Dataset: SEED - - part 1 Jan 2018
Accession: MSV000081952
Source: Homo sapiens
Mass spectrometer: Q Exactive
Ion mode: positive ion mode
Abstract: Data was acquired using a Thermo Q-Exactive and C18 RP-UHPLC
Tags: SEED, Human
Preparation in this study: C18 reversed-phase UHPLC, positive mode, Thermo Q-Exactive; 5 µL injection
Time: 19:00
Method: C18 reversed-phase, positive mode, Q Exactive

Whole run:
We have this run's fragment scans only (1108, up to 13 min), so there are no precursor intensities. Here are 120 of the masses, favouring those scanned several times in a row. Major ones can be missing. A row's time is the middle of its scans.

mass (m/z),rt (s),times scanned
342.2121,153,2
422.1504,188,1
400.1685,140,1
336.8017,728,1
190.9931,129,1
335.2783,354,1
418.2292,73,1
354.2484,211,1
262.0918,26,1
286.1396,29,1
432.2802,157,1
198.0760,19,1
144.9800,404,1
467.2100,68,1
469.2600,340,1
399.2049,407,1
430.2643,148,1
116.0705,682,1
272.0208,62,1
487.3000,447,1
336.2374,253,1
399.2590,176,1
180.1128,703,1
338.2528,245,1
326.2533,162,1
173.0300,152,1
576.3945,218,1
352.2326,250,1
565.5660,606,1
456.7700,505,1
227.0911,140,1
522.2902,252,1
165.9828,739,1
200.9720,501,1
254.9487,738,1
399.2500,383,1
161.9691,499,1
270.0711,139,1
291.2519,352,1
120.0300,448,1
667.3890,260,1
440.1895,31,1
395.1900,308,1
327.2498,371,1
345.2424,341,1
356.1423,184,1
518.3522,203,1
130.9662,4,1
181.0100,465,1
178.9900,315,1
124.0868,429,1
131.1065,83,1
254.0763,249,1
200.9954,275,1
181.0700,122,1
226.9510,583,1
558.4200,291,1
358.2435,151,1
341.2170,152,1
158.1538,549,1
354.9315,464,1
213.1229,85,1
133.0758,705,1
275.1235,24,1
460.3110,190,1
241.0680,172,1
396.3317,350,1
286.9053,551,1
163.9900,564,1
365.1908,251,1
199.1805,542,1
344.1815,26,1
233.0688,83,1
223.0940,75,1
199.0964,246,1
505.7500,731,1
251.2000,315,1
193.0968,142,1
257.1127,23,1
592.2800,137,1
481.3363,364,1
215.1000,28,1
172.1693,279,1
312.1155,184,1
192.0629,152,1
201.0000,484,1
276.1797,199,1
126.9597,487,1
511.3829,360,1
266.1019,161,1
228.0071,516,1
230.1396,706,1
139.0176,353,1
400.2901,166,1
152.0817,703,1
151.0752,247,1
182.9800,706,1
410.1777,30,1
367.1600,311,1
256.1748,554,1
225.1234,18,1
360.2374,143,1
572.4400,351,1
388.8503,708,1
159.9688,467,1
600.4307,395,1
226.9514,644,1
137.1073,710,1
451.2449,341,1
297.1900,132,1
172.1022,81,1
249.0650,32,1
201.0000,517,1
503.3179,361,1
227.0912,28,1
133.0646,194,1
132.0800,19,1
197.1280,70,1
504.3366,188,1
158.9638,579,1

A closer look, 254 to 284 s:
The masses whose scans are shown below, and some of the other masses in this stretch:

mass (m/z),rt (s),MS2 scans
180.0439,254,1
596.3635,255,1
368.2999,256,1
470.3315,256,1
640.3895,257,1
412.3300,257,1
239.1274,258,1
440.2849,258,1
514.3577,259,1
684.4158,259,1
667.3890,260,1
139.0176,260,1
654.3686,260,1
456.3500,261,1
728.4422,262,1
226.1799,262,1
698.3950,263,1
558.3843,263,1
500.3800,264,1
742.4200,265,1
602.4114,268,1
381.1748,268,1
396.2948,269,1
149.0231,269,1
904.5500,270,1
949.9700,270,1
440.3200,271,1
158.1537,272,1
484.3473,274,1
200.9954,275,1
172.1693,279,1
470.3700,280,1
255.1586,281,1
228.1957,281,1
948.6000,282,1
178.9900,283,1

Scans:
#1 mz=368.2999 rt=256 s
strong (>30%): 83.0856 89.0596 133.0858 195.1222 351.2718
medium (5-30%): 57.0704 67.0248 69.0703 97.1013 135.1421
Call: Likely formula C18H38O6 ([M+NH4]+, ion C18H42NO6+).
Annotated peaks: 195.1222: C8H19O5+; 133.0858: C6H13O3+; 97.1013: C7H13+; 89.0596: C4H9O2+; 83.0856: C6H11+; 69.0703: C5H9+; 57.0704: C4H9+
Possible structures for C18H38O6 [M+NH4]+ (probability): 0.08 OCCCCCCCCCCOCCOCCOCCOCCO (in silico); 0.03 1-[2-[2-[2-(2-hydroxyethoxy)ethoxy]ethoxy]ethoxy]decan-2-ol, CCCCCCCCC(O)COCCOCCOCCOCCO; 0.89 none of these

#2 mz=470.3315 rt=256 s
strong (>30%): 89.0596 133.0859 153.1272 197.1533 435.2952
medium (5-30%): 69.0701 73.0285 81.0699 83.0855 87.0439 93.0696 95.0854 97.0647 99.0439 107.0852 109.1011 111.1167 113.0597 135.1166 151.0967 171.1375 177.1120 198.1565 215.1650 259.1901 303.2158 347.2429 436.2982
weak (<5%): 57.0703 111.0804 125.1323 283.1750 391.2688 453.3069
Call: Likely formula C22H44O9 ([M+NH4]+, ion C22H48NO9+).
Annotated peaks: 435.2952: C22H43O8+; 215.1650: C12H23O3+; 197.1533: C12H21O2+; 177.1120: C8H17O4+; 171.1375: C10H19O2+; 153.1272: C10H17O+; 151.0967: C6H15O4+; 135.1166: C10H15+; 133.0859: C6H13O3+; 113.0597: C6H9O2+; 111.1167: C8H15+; 109.1011: C8H13+; 107.0852: C8H11+; 99.0439: C5H7O2+; 97.0647: C6H9O+; 95.0854: C7H11+; 93.0696: C7H9+; 89.0596: C4H9O2+; 87.0439: C4H7O2+; 83.0855: C6H11+; 81.0699: C6H9+; 73.0285: C3H5O2+; 69.0701: C5H9+
Possible structures for C22H44O9 [M+NH4]+ (probability): 0.12 O=C(CCCCCCCCCO)OCCOCCOCCOCCOCCOCCO (in silico); 0.88 none of these

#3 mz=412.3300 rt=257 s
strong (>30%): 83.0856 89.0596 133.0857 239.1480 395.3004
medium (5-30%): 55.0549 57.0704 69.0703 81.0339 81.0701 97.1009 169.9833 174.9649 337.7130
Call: Small ions: 97.1009 C7H13+, 89.0596 C4H9O2+, 83.0856 C6H11+, 81.0701 C6H9+, 81.0339 C5H5O+, 69.0703 C5H9+, 57.0704 C4H9+, 55.0549 C4H7+. Formula: undetermined. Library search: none.

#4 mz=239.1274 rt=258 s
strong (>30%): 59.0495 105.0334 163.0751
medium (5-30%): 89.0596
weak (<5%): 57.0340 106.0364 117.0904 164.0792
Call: Likely formula C13H18O4 ([M+H]+, ion C13H19O4+).
Annotated peaks: 163.0751: C10H11O2+; 105.0334: C7H5O+; 89.0596: C4H9O2+; 59.0495: C3H7O+
Possible structures for C13H18O4 [M+H]+ (probability): 0.14 2-[2-(2-methoxyethoxy)ethoxy]-1-phenylethanone, COCCOCCOCC(=O)c1ccccc1; 0.09 1-(2-hydroxypropoxy)propan-2-yl benzoate, CC(O)COCC(C)OC(=O)c1ccccc1; 0.77 none of these

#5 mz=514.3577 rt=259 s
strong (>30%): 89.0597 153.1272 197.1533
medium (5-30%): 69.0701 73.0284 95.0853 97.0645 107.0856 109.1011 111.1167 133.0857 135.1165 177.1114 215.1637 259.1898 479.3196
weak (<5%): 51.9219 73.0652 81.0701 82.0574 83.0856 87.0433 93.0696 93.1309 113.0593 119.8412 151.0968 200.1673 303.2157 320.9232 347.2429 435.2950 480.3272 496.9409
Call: Likely formula C24H48O10 ([M+NH4]+, ion C24H52NO10+).
Annotated peaks: 479.3196: C24H47O9+; 259.1898: C14H27O4+; 215.1637: C12H23O3+; 197.1533: C12H21O2+; 177.1114: C8H17O4+; 153.1272: C10H17O+; 151.0968: C6H15O4+; 135.1165: C10H15+; 133.0857: C6H13O3+; 111.1167: C8H15+; 109.1011: C8H13+; 107.0856: C8H11+; 97.0645: C6H9O+; 95.0853: C7H11+; 93.0696: C7H9+; 89.0597: C4H9O2+; 73.0652: C4H9O+; 73.0284: C3H5O2+; 69.0701: C5H9+
Possible structures for C24H48O10 [M+NH4]+ (probability): 0.12 O=C(CCCCCCCCCO)OCCOCCOCCOCCOCCOCCOCCO (in silico); 0.88 none of these

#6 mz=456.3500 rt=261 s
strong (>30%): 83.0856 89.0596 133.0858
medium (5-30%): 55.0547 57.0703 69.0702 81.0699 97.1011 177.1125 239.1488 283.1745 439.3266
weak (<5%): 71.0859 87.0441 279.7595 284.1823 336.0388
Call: Likely formula C22H46O8 ([M+NH4]+, ion C22H50NO8+).
Annotated peaks: 439.3266: C22H47O8+; 283.1745: C12H27O7+; 239.1488: C10H23O6+; 177.1125: C8H17O4+; 133.0858: C6H13O3+; 97.1011: C7H13+; 89.0596: C4H9O2+; 83.0856: C6H11+; 81.0699: C6H9+; 69.0702: C5H9+; 57.0703: C4H9+; 55.0547: C4H7+

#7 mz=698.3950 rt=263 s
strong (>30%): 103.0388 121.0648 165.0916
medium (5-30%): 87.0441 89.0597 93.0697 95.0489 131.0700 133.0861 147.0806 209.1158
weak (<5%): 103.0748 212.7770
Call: Likely formula C32H56O15 ([M+NH4]+, ion C32H60NO15+). Likely class: Phenol ethers.
Annotated peaks: 165.0916: C10H13O2+; 147.0806: C10H11O+; 133.0861: C6H13O3+; 131.0700: C6H11O3+; 121.0648: C8H9O+; 103.0748: C5H11O2+; 103.0388: C4H7O3+; 95.0489: C6H7O+; 93.0697: C7H9+; 89.0597: C4H9O2+; 87.0441: C4H7O2+
Possible structures for C32H56O15 [M+NH4]+ (probability): 0.35 O=C(O)COCCOCCOCCOCCOCCOCCOCCOCCOCCOCCOCCOCCOc1ccccc1; 0.65 none of these

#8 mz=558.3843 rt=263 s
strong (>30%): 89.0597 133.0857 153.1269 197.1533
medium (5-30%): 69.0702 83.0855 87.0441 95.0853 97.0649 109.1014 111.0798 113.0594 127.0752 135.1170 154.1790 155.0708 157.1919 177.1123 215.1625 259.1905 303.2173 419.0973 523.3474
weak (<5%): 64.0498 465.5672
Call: Likely formula C26H52O11 ([M+NH4]+, ion C26H56NO11+).
Annotated peaks: 523.3474: C26H51O10+; 303.2173: C16H31O5+; 259.1905: C14H27O4+; 197.1533: C12H21O2+; 177.1123: C8H17O4+; 155.0708: C8H11O3+; 153.1269: C10H17O+; 135.1170: C10H15+; 133.0857: C6H13O3+; 127.0752: C7H11O2+; 113.0594: C6H9O2+; 111.0798: C7H11O+; 109.1014: C8H13+; 97.0649: C6H9O+; 95.0853: C7H11+; 89.0597: C4H9O2+; 87.0441: C4H7O2+; 83.0855: C6H11+; 69.0702: C5H9+
Possible structures for C26H52O11 [M+NH4]+ (probability): 0.14 O=C(CCCCCCCCCO)OCCOCCOCCOCCOCCOCCOCCOCCO (in silico); 0.86 none of these

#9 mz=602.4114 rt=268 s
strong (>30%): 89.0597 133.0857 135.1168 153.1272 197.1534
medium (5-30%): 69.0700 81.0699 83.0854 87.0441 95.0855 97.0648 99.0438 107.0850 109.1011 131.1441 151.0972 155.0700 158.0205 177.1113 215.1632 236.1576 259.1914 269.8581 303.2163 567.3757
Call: Likely formula C28H56O12 ([M+NH4]+, ion C28H60NO12+).
Annotated peaks: 567.3757: C28H55O11+; 303.2163: C16H31O5+; 259.1914: C14H27O4+; 215.1632: C12H23O3+; 197.1534: C12H21O2+; 177.1113: C8H17O4+; 155.0700: C8H11O3+; 153.1272: C10H17O+; 151.0972: C6H15O4+; 135.1168: C10H15+; 133.0857: C6H13O3+; 109.1011: C8H13+; 107.0850: C8H11+; 99.0438: C5H7O2+; 97.0648: C6H9O+; 95.0855: C7H11+; 89.0597: C4H9O2+; 87.0441: C4H7O2+; 83.0854: C6H11+; 81.0699: C6H9+; 69.0700: C5H9+

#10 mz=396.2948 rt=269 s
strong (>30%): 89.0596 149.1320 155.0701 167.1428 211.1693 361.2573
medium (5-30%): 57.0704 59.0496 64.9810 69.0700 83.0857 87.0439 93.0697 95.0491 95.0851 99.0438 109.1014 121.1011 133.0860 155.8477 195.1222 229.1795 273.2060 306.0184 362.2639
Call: Likely formula C19H38O7 ([M+NH4]+, ion C19H42NO7+).
Annotated peaks: 361.2573: C19H37O6+; 211.1693: C13H23O2+; 195.1222: C8H19O5+; 167.1428: C11H19O+; 155.0701: C8H11O3+; 149.1320: C11H17+; 133.0860: C6H13O3+; 121.1011: C9H13+; 109.1014: C8H13+; 99.0438: C5H7O2+; 95.0851: C7H11+; 95.0491: C6H7O+; 93.0697: C7H9+; 89.0596: C4H9O2+; 87.0439: C4H7O2+; 83.0857: C6H11+; 69.0700: C5H9+; 59.0496: C3H7O+; 57.0704: C4H9+
Possible structures for C19H38O7 [M+NH4]+ (probability): 0.12 O=C(CCCCCCCCCCO)OCCOCCOCCOCCO (in silico); 0.88 none of these

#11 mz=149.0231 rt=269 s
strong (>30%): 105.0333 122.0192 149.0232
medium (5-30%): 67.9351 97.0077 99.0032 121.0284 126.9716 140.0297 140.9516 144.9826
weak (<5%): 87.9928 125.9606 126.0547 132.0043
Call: Best ion formula, uncertain: C8H5O3+. This scan alone may not settle the call.

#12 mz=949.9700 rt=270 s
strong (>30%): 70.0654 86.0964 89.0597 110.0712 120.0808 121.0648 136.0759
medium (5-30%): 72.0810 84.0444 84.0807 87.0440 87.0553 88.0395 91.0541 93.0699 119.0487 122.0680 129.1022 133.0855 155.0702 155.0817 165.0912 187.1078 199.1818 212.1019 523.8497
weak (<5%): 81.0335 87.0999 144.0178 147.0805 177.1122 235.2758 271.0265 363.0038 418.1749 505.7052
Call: Small ions: 155.0702 C8H11O3+, 136.0759 C8H10NO+, 129.1022 C6H13N2O+, 121.0648 C8H9O+, 120.0808 C8H10N+, 93.0699 C7H9+, 91.0541 C7H7+, 89.0597 C4H9O2+, 88.0395 C3H6NO2+, 87.0553 C3H7N2O+, 87.0440 C4H7O2+, 86.0964 C5H12N+, 84.0807 C5H10N+, 84.0444 C4H6NO+, 72.0810 C4H10N+, 70.0654 C4H8N+. Formula: undetermined. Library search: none.

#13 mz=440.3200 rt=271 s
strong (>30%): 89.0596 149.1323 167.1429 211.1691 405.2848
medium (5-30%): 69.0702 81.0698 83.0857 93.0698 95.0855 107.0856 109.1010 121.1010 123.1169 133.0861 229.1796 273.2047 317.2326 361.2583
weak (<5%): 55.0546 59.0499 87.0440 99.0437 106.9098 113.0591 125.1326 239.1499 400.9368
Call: Likely formula C21H42O8 ([M+NH4]+, ion C21H46NO8+).
Annotated peaks: 405.2848: C21H41O7+; 361.2583: C19H37O6+; 239.1499: C10H23O6+; 229.1796: C13H25O3+; 211.1691: C13H23O2+; 167.1429: C11H19O+; 149.1323: C11H17+; 133.0861: C6H13O3+; 125.1326: C9H17+; 123.1169: C9H15+; 121.1010: C9H13+; 113.0591: C6H9O2+; 109.1010: C8H13+; 107.0856: C8H11+; 99.0437: C5H7O2+; 95.0855: C7H11+; 93.0698: C7H9+; 89.0596: C4H9O2+; 87.0440: C4H7O2+; 83.0857: C6H11+; 81.0698: C6H9+; 69.0702: C5H9+

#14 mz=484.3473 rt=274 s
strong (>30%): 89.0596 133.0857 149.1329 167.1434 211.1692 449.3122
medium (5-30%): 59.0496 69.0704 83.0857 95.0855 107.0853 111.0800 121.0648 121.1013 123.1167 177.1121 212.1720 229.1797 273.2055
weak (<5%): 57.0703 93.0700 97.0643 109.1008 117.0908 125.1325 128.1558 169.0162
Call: Likely formula C23H46O9 ([M+NH4]+, ion C23H50NO9+).
Annotated peaks: 449.3122: C23H45O8+; 229.1797: C13H25O3+; 211.1692: C13H23O2+; 177.1121: C8H17O4+; 167.1434: C11H19O+; 149.1329: C11H17+; 133.0857: C6H13O3+; 125.1325: C9H17+; 123.1167: C9H15+; 121.1013: C9H13+; 121.0648: C8H9O+; 117.0908: C6H13O2+; 111.0800: C7H11O+; 109.1008: C8H13+; 107.0853: C8H11+; 97.0643: C6H9O+; 95.0855: C7H11+; 93.0700: C7H9+; 89.0596: C4H9O2+; 83.0857: C6H11+; 69.0704: C5H9+; 59.0496: C3H7O+; 57.0703: C4H9+

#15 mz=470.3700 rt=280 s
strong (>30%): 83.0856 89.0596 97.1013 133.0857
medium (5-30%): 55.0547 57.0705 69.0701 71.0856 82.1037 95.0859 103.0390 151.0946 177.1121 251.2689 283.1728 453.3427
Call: Likely formula C23H48O8 ([M+NH4]+, ion C23H52NO8+).
Annotated peaks: 453.3427: C23H49O8+; 177.1121: C8H17O4+; 133.0857: C6H13O3+; 103.0390: C4H7O3+; 97.1013: C7H13+; 95.0859: C7H11+; 89.0596: C4H9O2+; 83.0856: C6H11+; 71.0856: C5H11+; 69.0701: C5H9+; 57.0705: C4H9+; 55.0547: C4H7+
Possible structures for C23H48O8 [M+NH4]+ (probability): 0.26 CCCCCCCCCC(O)COCCOCCOCCOCCOCCOCCO; 0.09 OCCCCCCCCCCCOCCOCCOCCOCCOCCOCCO (in silico); 0.65 none of these

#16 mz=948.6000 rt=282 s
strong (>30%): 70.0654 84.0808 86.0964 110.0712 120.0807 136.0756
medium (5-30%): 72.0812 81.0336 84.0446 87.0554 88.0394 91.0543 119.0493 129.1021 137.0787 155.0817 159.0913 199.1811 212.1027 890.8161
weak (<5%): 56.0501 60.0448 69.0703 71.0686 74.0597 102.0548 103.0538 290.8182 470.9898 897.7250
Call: Small ions: 159.0913 C10H11N2+, 120.0807 C8H10N+, 91.0543 C7H7+, 88.0394 C3H6NO2+, 87.0554 C3H7N2O+, 86.0964 C5H12N+, 84.0808 C5H10N+, 84.0446 C4H6NO+, 81.0336 C5H5O+, 72.0812 C4H10N+, 70.0654 C4H8N+. Formula: undetermined. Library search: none.

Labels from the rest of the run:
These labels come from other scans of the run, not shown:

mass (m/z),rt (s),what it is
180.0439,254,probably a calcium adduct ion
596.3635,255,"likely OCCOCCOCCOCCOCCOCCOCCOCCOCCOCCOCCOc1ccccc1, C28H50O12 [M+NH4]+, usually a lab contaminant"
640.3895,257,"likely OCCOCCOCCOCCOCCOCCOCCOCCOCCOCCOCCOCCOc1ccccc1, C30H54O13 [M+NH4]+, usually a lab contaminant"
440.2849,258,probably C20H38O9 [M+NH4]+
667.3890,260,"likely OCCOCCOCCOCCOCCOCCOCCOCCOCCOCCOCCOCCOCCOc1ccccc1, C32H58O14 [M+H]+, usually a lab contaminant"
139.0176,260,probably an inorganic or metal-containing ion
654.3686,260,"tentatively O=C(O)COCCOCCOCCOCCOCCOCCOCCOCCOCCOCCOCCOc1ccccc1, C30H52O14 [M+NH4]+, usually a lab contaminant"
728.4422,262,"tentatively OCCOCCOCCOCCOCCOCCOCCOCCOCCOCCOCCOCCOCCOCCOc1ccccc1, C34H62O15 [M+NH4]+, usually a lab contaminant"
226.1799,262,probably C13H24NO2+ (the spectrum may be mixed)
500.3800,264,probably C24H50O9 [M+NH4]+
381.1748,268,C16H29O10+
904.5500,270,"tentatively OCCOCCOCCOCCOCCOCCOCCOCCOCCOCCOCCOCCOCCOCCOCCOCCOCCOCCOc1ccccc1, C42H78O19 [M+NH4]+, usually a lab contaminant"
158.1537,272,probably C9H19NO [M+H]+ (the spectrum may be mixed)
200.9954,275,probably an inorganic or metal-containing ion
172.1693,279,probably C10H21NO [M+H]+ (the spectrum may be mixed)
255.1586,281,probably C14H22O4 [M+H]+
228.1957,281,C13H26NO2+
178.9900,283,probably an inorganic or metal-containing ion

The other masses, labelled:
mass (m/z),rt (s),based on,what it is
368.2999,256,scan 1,probably C18H38O6 [M+NH4]+
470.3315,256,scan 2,"probably C22H44O9 [M+NH4]+, in a PEG-type series, so probably a contaminant"
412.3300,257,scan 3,unlabelled
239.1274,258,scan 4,probably C13H18O4 [M+H]+
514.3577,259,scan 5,"probably C24H48O10 [M+NH4]+, in a PEG-type series, so probably a contaminant"
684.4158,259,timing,"probably [M+NH4]+ of the molecule that gives 667.3890 (C32H58O14), usually a lab contaminant"
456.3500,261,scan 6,probably C22H46O8 [M+NH4]+
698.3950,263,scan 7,probably C32H56O15 [M+NH4]+
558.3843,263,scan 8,"probably C26H52O11 [M+NH4]+, in a PEG-type series, so probably a contaminant"
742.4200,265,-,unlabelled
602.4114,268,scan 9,"probably C28H56O12 [M+NH4]+, in a PEG-type series, so probably a contaminant"
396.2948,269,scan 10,probably C19H38O7 [M+NH4]+
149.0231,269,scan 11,tentatively C8H5O3+
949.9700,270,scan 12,unlabelled
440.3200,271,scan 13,probably C21H42O8 [M+NH4]+
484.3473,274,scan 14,probably C23H46O9 [M+NH4]+
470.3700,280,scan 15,probably C23H48O8 [M+NH4]+
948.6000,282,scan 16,unlabelled

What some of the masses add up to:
- At 260 s, 2 masses probably come from one molecule, likely OCCOCCOCCOCCOCCOCCOCCOCCOCCOCCOCCOCCOCCOc1ccccc1 (C32H58O14), usually a lab contaminant: 667.3890 [M+H]+ and 684.4158 [M+NH4]+.